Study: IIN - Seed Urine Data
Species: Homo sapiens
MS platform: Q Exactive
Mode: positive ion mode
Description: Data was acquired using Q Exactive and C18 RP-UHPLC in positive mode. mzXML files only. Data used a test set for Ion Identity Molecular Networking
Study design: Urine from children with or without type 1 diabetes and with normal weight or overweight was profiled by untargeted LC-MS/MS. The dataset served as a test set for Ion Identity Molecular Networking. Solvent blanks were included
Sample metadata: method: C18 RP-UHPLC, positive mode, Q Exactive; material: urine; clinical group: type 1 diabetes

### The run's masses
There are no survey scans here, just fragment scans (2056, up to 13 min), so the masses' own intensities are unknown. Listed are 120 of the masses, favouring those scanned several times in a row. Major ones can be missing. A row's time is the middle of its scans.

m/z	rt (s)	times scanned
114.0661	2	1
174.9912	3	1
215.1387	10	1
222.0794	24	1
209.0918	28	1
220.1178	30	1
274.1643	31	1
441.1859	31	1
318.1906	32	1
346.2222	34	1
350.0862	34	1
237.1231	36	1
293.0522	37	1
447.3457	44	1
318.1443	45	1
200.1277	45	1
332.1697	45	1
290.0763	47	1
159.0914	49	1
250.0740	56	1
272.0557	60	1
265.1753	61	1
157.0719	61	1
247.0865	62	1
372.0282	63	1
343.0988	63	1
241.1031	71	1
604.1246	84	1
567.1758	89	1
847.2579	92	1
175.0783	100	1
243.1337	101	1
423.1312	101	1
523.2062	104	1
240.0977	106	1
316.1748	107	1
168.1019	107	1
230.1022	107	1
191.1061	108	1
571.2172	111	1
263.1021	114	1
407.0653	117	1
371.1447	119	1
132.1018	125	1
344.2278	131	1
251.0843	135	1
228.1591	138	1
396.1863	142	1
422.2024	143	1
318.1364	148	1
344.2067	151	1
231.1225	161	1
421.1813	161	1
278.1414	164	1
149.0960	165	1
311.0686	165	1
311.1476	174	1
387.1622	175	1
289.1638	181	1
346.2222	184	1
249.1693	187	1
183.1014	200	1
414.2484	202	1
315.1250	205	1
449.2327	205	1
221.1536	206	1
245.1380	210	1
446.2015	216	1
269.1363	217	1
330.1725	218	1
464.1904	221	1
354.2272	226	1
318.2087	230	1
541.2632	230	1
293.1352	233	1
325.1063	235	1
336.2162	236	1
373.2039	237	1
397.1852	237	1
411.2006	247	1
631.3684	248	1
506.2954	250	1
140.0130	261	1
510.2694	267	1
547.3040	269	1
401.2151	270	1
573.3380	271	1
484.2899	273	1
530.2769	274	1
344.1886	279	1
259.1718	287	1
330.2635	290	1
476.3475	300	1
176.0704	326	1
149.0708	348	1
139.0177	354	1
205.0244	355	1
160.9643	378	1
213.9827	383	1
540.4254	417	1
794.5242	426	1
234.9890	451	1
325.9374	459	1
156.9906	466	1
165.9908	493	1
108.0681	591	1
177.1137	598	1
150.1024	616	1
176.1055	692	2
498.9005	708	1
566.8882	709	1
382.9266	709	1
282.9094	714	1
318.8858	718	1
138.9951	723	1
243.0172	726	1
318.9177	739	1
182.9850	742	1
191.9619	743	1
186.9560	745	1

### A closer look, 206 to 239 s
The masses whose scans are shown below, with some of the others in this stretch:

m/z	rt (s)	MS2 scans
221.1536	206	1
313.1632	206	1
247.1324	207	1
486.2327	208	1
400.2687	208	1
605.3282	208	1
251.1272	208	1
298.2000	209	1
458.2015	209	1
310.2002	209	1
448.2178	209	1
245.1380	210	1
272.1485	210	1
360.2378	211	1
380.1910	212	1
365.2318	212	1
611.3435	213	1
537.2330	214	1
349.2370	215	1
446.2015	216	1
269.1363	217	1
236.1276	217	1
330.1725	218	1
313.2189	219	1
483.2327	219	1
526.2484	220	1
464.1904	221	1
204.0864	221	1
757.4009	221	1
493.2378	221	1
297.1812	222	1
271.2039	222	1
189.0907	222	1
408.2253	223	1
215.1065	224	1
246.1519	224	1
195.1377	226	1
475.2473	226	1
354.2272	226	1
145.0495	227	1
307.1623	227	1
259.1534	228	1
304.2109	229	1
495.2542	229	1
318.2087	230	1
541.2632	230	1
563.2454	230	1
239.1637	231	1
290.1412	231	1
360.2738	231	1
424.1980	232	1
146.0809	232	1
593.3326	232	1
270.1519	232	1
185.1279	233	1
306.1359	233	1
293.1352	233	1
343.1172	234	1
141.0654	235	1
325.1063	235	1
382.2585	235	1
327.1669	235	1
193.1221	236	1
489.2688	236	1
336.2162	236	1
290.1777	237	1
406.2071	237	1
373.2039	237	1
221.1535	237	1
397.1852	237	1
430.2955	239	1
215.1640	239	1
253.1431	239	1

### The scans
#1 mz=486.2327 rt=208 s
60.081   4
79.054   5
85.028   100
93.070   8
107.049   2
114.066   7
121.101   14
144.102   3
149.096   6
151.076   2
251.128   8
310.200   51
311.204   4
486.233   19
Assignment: C23H36NO10+; most likely C23H35NO10 as [M+H]+. No structure assigned. Likely class: Fatty Acyls.
Annotated peaks:
- 79.054 C6H7+
- 85.028 C4H5O2+
- 93.070 C7H9+
- 121.101 C9H13+
- 149.096 C10H13O+
- 251.128 C14H19O4+
- 310.200 C17H28NO4+
- 486.233 C23H36NO10+ (precursor)

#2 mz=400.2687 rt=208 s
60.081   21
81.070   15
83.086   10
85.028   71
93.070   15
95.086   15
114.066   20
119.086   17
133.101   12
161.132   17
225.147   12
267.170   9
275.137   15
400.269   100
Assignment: acylcarnitine; CAR 14:2;O2; C21H37NO6; [M+H]+.
Annotated peaks:
- 60.081 C3H10N+
- 81.070 C6H9+
- 83.086 C6H11+
- 85.028 C4H5O2+
- 93.070 C7H9+
- 95.086 C7H11+
- 119.086 C9H11+
- 133.101 C10H13+
- 161.132 C12H17+
- 225.147 C13H21O3+
- 400.269 C21H38NO6+ (precursor)

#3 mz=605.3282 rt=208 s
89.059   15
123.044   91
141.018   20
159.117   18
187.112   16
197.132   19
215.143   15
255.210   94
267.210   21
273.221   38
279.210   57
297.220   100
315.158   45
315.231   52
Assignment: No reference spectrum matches. No confident formula. Low-mass fragments fit 159.117 C12H15+, 123.044 C7H7O2+, 89.059 C4H9O2+. Often a marker: 89.059 (polyethylene glycol unit); isomers are possible.

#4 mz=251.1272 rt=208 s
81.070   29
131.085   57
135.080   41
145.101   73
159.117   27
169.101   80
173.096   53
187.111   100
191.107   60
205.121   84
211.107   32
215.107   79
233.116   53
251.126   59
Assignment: Ion formula C14H19O4+; adduct and structure open.
Annotated peaks:
- 81.070 C6H9+
- 131.085 C10H11+
- 135.080 C9H11O+
- 145.101 C11H13+
- 159.117 C12H15+ loss of C2H4O4
- 169.101 C13H13+
- 173.096 C12H13O+ loss of C2H6O3
- 187.111 C13H15O+ loss of CH2O2 + H2O
- 191.107 C12H15O2+ loss of C2H4O2
- 205.121 C13H17O2+ loss of CH2O2
- 215.107 C14H15O2+ loss of 2 H2O
- 233.116 C14H17O3+ loss of H2O
- 251.126 C14H19O4+ (precursor)

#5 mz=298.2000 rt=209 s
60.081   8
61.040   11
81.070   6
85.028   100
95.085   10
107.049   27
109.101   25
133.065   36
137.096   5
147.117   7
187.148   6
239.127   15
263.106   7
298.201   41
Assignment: CAR 9:2, C16H27NO4, [M+H]+; acylcarnitine by its class-specific fragments.
Annotated peaks:
- 60.081 C3H10N+
- 81.070 C6H9+
- 85.028 C4H5O2+
- 95.085 C7H11+
- 107.049 C7H7O+
- 109.101 C8H13+
- 133.065 C9H9O+
- 137.096 C9H13O+
- 147.117 C11H15+
- 187.148 C14H19+
- 239.127 C13H19O4+ loss of C3H9N
- 298.201 C16H28NO4+ (precursor)

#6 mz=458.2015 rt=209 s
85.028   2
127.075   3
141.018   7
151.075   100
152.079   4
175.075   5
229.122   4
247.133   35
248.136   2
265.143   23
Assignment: C21H32NO10+; most likely C21H28O10 as [M+NH4]+. No structure assigned.
Chance of each structure for C21H28O10 [M+NH4]+:
- gamma-CEHC glucuronide, Cc1c(OC2OC(C(=O)O)C(O)C(O)C2O)cc2c(c1C)OC(C)(CCC(=O)O)CC2 0.45
- other 0.55
Annotated peaks:
- 141.018 C6H5O4+
- 151.075 C9H11O2+
- 175.075 C11H11O2+
- 247.133 C15H19O3+
- 265.143 C15H21O4+

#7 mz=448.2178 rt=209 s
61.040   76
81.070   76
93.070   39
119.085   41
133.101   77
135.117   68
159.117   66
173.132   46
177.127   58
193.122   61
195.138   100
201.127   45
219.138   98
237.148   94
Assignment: Ion formula probably C20H34NO10+. This ion alone may not settle the call.
Annotated peaks:
- 81.070 C6H9+
- 93.070 C7H9+
- 119.085 C9H11+
- 133.101 C10H13+
- 135.117 C10H15+
- 159.117 C12H15+
- 173.132 C13H17+
- 177.127 C12H17O+
- 193.122 C12H17O2+
- 195.138 C12H19O2+
- 201.127 C14H17O+
- 219.138 C14H19O2+
- 237.148 C14H21O3+

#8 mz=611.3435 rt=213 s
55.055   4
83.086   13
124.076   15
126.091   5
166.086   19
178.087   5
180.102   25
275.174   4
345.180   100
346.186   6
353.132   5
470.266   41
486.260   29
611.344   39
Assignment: C33H47N4O7+; most likely C33H46N4O7 as [M+H]+. No structure assigned.
Chance of each structure for C33H46N4O7 [M+H]+:
- CCC1C(C=C2NC(Cc3[nH]c(CC4NC(=O)C(C(C)O)=C4C)c(C)c3CCC(=O)O)=C(CCC(=O)O)C2C)NC(=O)C1C 0.09
- CCC1C(CC2=NC(Cc3[nH]c(CC4NC(=O)C(CCO)=C4C)c(C)c3CCC(=O)O)C(CCC(=O)O)=C2C)NC(=O)C1C (in silico) 0.07
- CCC1=C(C)C(Cc2[nH]c(Cc3[nH]c(CC4NC(=O)C(C)C4CCO)c(C)c3CCC(=O)O)c(CCC(=O)O)c2C)NC1=O (in silico) 0.04
- other 0.80
Annotated peaks:
- 83.086 C6H11+
- 124.076 C7H10NO+
- 126.091 C7H12NO+
- 166.086 C9H12NO2+
- 178.087 C10H12NO2+
- 180.102 C10H14NO2+
- 345.180 C19H25N2O4+
- 470.266 C26H36N3O5+
- 486.260 C26H36N3O6+
- 611.344 C33H47N4O7+ (precursor)

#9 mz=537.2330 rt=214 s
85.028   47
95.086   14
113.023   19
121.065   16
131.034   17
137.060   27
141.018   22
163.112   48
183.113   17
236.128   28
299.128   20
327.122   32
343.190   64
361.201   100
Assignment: Ion formula probably C27H37O11+.
Chance of each structure for C27H36O11 [M+H]+:
- Aldosterone 18-glucuronide, CC12CCC(=O)C=C1CCC1C2C2CC3(C(OC4OC(C(=O)O)C(O)C(O)C4O)O2)C(C(=O)CO)CCC13 0.08
- CC12CCC(=O)C=C1CCC1C2C(=O)CC2(C)C1CCC2(O)C(=O)COC1OC(C(=O)O)C(O)C(O)C1O (in silico) 0.05
- other 0.87
Annotated peaks:
- 85.028 C4H5O2+
- 95.086 C7H11+
- 113.023 C5H5O3+
- 121.065 C8H9O+
- 131.034 C5H7O4+
- 137.060 C8H9O2+
- 141.018 C6H5O4+
- 163.112 C11H15O+
- 299.128 C18H19O4+
- 327.122 C19H19O5+
- 343.190 C21H27O4+
- 361.201 C21H29O5+

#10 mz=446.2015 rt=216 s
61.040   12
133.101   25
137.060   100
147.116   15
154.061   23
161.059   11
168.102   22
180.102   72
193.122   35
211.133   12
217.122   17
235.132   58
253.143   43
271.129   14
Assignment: Ion formula probably C20H32NO10+.
Annotated peaks:
- 133.101 C10H13+
- 137.060 C8H9O2+
- 147.116 C11H15+
- 161.059 C10H9O2+
- 168.102 C9H14NO2+
- 180.102 C10H14NO2+
- 193.122 C12H17O2+
- 211.133 C12H19O3+
- 217.122 C14H17O2+
- 235.132 C14H19O3+
- 253.143 C14H21O4+

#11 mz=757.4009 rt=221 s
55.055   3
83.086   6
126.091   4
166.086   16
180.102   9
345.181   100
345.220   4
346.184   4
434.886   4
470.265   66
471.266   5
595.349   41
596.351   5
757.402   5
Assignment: Ion formula probably C39H57N4O11+.
Annotated peaks:
- 83.086 C6H11+
- 166.086 C9H12NO2+
- 180.102 C10H14NO2+
- 345.181 C19H25N2O4+
- 345.220 C25H29O+
- 470.265 C26H36N3O5+
- 595.349 C33H47N4O6+
- 757.402 C39H57N4O11+ (precursor)

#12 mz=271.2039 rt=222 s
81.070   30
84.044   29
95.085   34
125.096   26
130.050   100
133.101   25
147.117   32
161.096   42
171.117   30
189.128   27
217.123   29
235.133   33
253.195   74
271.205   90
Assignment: Ion formula C19H27O+; adduct and structure open. Likely class: Steroids and steroid derivatives.
Annotated peaks:
- 81.070 C6H9+
- 95.085 C7H11+
- 125.096 C8H13O+
- 133.101 C10H13+
- 147.117 C11H15+
- 161.096 C11H13O+
- 171.117 C13H15+
- 189.128 C13H17O+ loss of C6H10
- 253.195 C19H25+ loss of H2O
- 271.205 C19H27O+ (precursor)

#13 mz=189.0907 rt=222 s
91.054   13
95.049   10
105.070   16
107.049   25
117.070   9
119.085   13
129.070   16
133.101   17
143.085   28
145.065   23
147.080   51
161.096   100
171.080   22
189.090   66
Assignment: Ion formula C12H13O2+; adduct and structure open.
Annotated peaks:
- 91.054 C7H7+ loss of C5H6O2
- 95.049 C6H7O+ loss of C6H6O
- 105.070 C8H9+ loss of C4H4O2
- 107.049 C7H7O+ loss of C5H6O
- 117.070 C9H9+ loss of C3H4O2
- 119.085 C9H11+ loss of C3H2O2
- 129.070 C10H9+ loss of C2H4O2
- 133.101 C10H13+ loss of C2O2
- 143.085 C11H11+ loss of CH2O2
- 145.065 C10H9O+ loss of C2H4O
- 147.080 C10H11O+ loss of C2H2O
- 161.096 C11H13O+ loss of CO
- 171.080 C12H11O+ loss of H2O
- 189.090 C12H13O2+ (precursor)

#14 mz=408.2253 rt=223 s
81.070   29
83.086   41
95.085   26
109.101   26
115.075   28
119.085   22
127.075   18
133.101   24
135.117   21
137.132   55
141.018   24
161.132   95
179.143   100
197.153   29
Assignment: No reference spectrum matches. No confident formula. Low-mass fragments fit 161.132 C12H17+, 141.018 C6H5O4+, 137.132 C10H17+, 135.117 C10H15+, 133.101 C10H13+, 127.075 C7H11O2+, 119.085 C9H11+, 115.075 C6H11O2+, 109.101 C8H13+, 95.085 C7H11+, 83.086 C6H11+, 81.070 C6H9+.

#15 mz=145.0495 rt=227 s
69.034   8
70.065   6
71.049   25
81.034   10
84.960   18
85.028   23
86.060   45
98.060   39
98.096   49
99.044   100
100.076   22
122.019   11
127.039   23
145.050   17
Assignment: Ion formula C6H9O4+; adduct and structure open.

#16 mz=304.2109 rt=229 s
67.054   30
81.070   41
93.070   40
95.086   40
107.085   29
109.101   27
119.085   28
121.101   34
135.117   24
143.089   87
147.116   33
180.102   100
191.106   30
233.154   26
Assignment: Ion formula probably C15H30NO5+. This ion alone may not settle the call.
Annotated peaks:
- 67.054 C5H7+
- 81.070 C6H9+
- 93.070 C7H9+
- 95.086 C7H11+
- 107.085 C8H11+
- 109.101 C8H13+
- 119.085 C9H11+
- 121.101 C9H13+
- 135.117 C10H15+
- 147.116 C11H15+
- 191.106 C12H15O2+
- 233.154 C15H21O2+

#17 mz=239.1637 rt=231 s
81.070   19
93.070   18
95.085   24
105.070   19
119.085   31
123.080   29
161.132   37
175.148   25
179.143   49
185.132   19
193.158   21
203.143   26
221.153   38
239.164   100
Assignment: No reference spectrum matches. No confident formula. Mass differences fit H2O to 221.153, 2 H2O to 203.143, C2H4O2 to 179.143, CH2O2 + H2O to 175.148. Low-mass fragments fit 161.132 C12H17+, 123.080 C8H11O+, 119.085 C9H11+, 105.070 C8H9+, 95.085 C7H11+, 93.070 C7H9+, 81.070 C6H9+.

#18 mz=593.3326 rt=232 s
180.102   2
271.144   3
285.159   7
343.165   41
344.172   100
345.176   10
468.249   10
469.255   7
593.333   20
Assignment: C33H45N4O6+; most likely C33H44N4O6 as [M+H]+. No structure assigned. Likely class: Tetrapyrroles and derivatives.
Chance of each structure for C33H44N4O6 [M+H]+:
- CCC1=C(C)C(Cc2[nH]c(C=C3N=C(CC4NC(=O)C(C)C4CC)C(C)=C3CCC(=O)O)c(CCC(=O)O)c2C)NC1=O (in silico) 0.16
- other 0.84
Annotated peaks:
- 285.159 C17H21N2O2+
- 343.165 C19H23N2O4+
- 344.172 C19H24N2O4+•
- 468.249 C26H34N3O5+
- 593.333 C33H45N4O6+ (precursor)

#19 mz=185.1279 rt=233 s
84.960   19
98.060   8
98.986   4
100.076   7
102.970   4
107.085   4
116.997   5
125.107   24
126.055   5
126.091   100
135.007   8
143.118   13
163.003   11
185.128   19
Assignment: C9H17N2O2+; most likely C9H16N2O2 as [M+H]+. No structure assigned.
Chance of each structure for C9H16N2O2 [M+H]+:
- N-[3-(2-oxopyrrolidin-1-yl)propyl]acetamide, CC(=O)NCCCN1CCCC1=O 0.46
- other 0.54
Annotated peaks:
- 98.060 C5H8NO+ loss of C4H9NO
- 100.076 C5H10NO+ loss of C4H7NO
- 107.085 C8H11+ loss of CH6N2O2
- 125.107 C7H13N2+ loss of C2H4O2
- 126.055 C6H8NO2+ loss of C3H9N
- 126.091 C7H12NO+ loss of C2H5NO
- 143.118 C7H15N2O+ loss of C2H2O
- 185.128 C9H17N2O2+ (precursor)

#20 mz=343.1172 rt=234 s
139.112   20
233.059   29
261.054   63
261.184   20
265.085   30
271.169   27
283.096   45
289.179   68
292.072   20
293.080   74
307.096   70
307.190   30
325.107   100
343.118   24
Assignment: Ion formula C19H19O6+; adduct and structure open.
Annotated peaks:
- 233.059 C16H9O2+
- 261.054 C17H9O3+
- 265.085 C17H13O3+ loss of C2H6O3
- 283.096 C17H15O4+ loss of C2H4O2
- 292.072 C18H12O4+•
- 293.080 C18H13O4+
- 307.096 C19H15O4+ loss of 2 H2O
- 325.107 C19H17O5+ loss of H2O
- 343.118 C19H19O6+ (precursor)

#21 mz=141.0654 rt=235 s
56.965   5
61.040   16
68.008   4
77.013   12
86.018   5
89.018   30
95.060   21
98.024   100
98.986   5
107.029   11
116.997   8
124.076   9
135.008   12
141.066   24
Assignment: C6H9N2O2+; most likely C6H8N2O2 as [M+H]+. No structure assigned.
Annotated peaks:
- 77.013 C4HN2+
- 95.060 C5H7N2+ loss of CH2O2
- 98.024 C4H4NO2+ loss of C2H5N
- 141.066 C6H9N2O2+ (precursor)

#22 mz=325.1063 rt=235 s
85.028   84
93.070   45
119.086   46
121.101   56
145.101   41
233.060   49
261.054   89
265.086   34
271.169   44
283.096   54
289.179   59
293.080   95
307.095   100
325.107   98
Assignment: Ion formula probably C19H17O5+.
Annotated peaks:
- 85.028 C4H5O2+
- 93.070 C7H9+
- 119.086 C9H11+
- 145.101 C11H13+
- 233.060 C16H9O2+ loss of C3H8O3
- 261.054 C17H9O3+
- 265.086 C17H13O3+ loss of C2H4O2
- 283.096 C17H15O4+ loss of C2H2O
- 293.080 C18H13O4+ loss of CH4O
- 307.095 C19H15O4+ loss of H2O
- 325.107 C19H17O5+ (precursor)

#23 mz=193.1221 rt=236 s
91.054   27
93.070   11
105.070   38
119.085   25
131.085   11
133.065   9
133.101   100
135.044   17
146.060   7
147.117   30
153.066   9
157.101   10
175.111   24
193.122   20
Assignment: Ion formula C12H17O2+; adduct and structure open.
Annotated peaks:
- 91.054 C7H7+
- 93.070 C7H9+
- 105.070 C8H9+ loss of C4H8O2
- 119.085 C9H11+ loss of C3H6O2
- 131.085 C10H11+ loss of C2H6O2
- 133.065 C9H9O+ loss of C3H8O
- 133.101 C10H13+ loss of C2H4O2
- 135.044 C8H7O2+ loss of C4H10
- 147.117 C11H15+ loss of CH2O2
- 157.101 C12H13+ loss of 2 H2O
- 175.111 C12H15O+ loss of H2O
- 193.122 C12H17O2+ (precursor)

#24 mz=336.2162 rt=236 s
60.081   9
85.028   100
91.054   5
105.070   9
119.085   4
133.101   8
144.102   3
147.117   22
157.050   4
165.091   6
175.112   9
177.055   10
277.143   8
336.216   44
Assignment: Ion formula C19H30NO4+; adduct and structure open.
Annotated peaks:
- 60.081 C3H10N+
- 85.028 C4H5O2+
- 91.054 C7H7+
- 105.070 C8H9+
- 119.085 C9H11+
- 133.101 C10H13+
- 147.117 C11H15+
- 157.050 C7H9O4+
- 165.091 C10H13O2+
- 175.112 C12H15O+
- 177.055 C10H9O3+
- 277.143 C16H21O4+ loss of C3H9N
- 336.216 C19H30NO4+ (precursor)

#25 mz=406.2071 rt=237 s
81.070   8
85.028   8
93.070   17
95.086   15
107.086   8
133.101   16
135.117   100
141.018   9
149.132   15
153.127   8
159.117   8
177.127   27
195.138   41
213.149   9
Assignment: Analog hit: 2-[2-[(Z)-pent-2-enyl]-3-[3,4,5-trihydroxy-6-(hydroxymethyl)oxan-2-yl]oxycyclopentyl]acetic acid | CCC=CCC1C(CC(=O)O)CCC1OC1OC(CO)C(O)C(O)C1O | [M+NH4]+ | delta +13.9793 | +O -H2. Likely C18H28O9, observed as [M+NH4]+. Suggests CH2 oxidized to a carbonyl. The formula is firmer than the structure.
Annotated peaks:
- 81.070 C6H9+
- 85.028 C4H5O2+
- 93.070 C7H9+
- 95.086 C7H11+
- 107.086 C8H11+
- 133.101 C10H13+
- 135.117 C10H15+
- 141.018 C6H5O4+
- 149.132 C11H17+
- 153.127 C10H17O+
- 159.117 C12H15+
- 177.127 C12H17O+
- 195.138 C12H19O2+

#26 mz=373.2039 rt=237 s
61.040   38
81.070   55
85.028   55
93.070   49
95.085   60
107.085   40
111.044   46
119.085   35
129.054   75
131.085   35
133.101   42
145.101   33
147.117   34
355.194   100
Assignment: Precursor ion composition C19H33O5S+; no structure assigned.
Annotated peaks:
- 81.070 C6H9+
- 85.028 C4H5O2+
- 93.070 C7H9+
- 95.085 C7H11+
- 107.085 C8H11+
- 111.044 C6H7O2+
- 119.085 C9H11+
- 129.054 C6H9O3+
- 131.085 C10H11+
- 133.101 C10H13+
- 145.101 C11H13+
- 147.117 C11H15+
- 355.194 C19H31O4S+ loss of H2O

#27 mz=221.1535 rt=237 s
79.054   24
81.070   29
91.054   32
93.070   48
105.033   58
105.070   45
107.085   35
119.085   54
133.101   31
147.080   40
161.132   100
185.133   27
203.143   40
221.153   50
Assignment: Ion formula C14H21O2+; adduct and structure open.
Annotated peaks:
- 79.054 C6H7+
- 81.070 C6H9+
- 91.054 C7H7+
- 93.070 C7H9+
- 105.033 C7H5O+
- 105.070 C8H9+
- 107.085 C8H11+
- 119.085 C9H11+
- 133.101 C10H13+ loss of C4H8O2
- 147.080 C10H11O+ loss of C4H10O
- 161.132 C12H17+ loss of C2H4O2
- 185.133 C14H17+ loss of 2 H2O
- 203.143 C14H19O+ loss of H2O
- 221.153 C14H21O2+ (precursor)

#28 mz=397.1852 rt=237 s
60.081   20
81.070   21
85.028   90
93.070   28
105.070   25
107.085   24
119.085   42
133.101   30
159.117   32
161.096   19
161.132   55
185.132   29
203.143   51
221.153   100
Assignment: C20H29O8+; most likely C20H28O8 as [M+H]+. No structure assigned.
Annotated peaks:
- 81.070 C6H9+
- 85.028 C4H5O2+
- 93.070 C7H9+
- 105.070 C8H9+
- 107.085 C8H11+
- 119.085 C9H11+
- 133.101 C10H13+
- 159.117 C12H15+
- 161.096 C11H13O+
- 161.132 C12H17+
- 185.132 C14H17+
- 203.143 C14H19O+
- 221.153 C14H21O2+

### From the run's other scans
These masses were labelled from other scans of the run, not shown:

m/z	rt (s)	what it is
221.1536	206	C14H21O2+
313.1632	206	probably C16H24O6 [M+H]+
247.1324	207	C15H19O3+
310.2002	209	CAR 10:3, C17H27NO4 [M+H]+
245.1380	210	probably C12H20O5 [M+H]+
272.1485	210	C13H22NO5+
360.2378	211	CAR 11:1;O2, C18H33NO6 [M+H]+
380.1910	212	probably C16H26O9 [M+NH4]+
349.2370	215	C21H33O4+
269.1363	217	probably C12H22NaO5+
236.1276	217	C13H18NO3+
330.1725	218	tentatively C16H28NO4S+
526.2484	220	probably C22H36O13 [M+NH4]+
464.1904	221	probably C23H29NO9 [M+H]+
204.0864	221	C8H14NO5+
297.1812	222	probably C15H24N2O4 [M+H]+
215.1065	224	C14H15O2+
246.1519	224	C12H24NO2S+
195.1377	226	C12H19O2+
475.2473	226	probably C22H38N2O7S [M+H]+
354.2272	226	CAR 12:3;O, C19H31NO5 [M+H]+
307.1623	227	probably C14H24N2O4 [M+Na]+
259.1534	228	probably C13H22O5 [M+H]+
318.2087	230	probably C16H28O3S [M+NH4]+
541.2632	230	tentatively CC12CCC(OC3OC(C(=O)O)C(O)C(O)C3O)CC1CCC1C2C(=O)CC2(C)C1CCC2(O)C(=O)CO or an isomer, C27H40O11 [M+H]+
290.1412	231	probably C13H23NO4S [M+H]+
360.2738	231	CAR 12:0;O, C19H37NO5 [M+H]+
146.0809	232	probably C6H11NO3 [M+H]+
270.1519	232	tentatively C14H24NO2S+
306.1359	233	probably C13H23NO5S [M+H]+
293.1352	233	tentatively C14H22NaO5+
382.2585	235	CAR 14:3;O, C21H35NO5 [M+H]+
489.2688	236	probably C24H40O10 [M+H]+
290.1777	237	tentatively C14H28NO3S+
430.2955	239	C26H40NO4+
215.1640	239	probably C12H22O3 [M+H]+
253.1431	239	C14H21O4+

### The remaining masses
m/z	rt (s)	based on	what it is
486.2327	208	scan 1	probably C23H35NO10 [M+H]+
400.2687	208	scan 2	CAR 14:2;O2, C21H37NO6 [M+H]+
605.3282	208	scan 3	unknown
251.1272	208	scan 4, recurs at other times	C14H19O4+ (perhaps background, or a peak's tail)
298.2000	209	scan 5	CAR 9:2, C16H27NO4 [M+H]+
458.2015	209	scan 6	probably C21H28O10 [M+NH4]+
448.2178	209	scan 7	tentatively C20H34NO10+
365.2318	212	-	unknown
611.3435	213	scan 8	probably C33H46N4O7 [M+H]+
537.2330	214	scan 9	tentatively C27H37O11+
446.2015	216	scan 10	tentatively C20H32NO10+
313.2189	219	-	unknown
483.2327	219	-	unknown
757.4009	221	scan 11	tentatively C39H57N4O11+
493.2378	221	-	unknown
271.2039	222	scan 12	C19H27O+
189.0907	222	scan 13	C12H13O2+
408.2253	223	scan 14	unknown
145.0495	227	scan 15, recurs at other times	probably C6H9O4+ (perhaps background, or a peak's tail)
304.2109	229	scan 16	tentatively C15H30NO5+
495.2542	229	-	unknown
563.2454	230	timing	probably [M+Na]+ of the molecule that gives 541.2632 (C27H40O11)
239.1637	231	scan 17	unknown
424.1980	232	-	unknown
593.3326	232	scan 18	probably C33H44N4O6 [M+H]+
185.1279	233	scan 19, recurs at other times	probably C9H16N2O2 [M+H]+ (perhaps background, or a peak's tail)
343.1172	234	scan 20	C19H19O6+
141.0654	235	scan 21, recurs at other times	probably C6H8N2O2 [M+H]+ (perhaps background, or a peak's tail)
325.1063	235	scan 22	tentatively C19H17O5+
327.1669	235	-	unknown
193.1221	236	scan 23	C12H17O2+
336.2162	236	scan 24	C19H30NO4+
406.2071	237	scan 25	probably C18H28O9 [M+NH4]+
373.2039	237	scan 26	C19H33O5S+
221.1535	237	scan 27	C14H21O2+
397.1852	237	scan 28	probably C20H28O8 [M+H]+

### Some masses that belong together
- At 230 s, 2 masses probably come from one molecule, tentatively CC12CCC(OC3OC(C(=O)O)C(O)C(O)C3O)CC1CCC1C2C(=O)CC2(C)C1CCC2(O)C(=O)CO or an isomer (C27H40O11): 541.2632 [M+H]+ and 563.2454 [M+Na]+.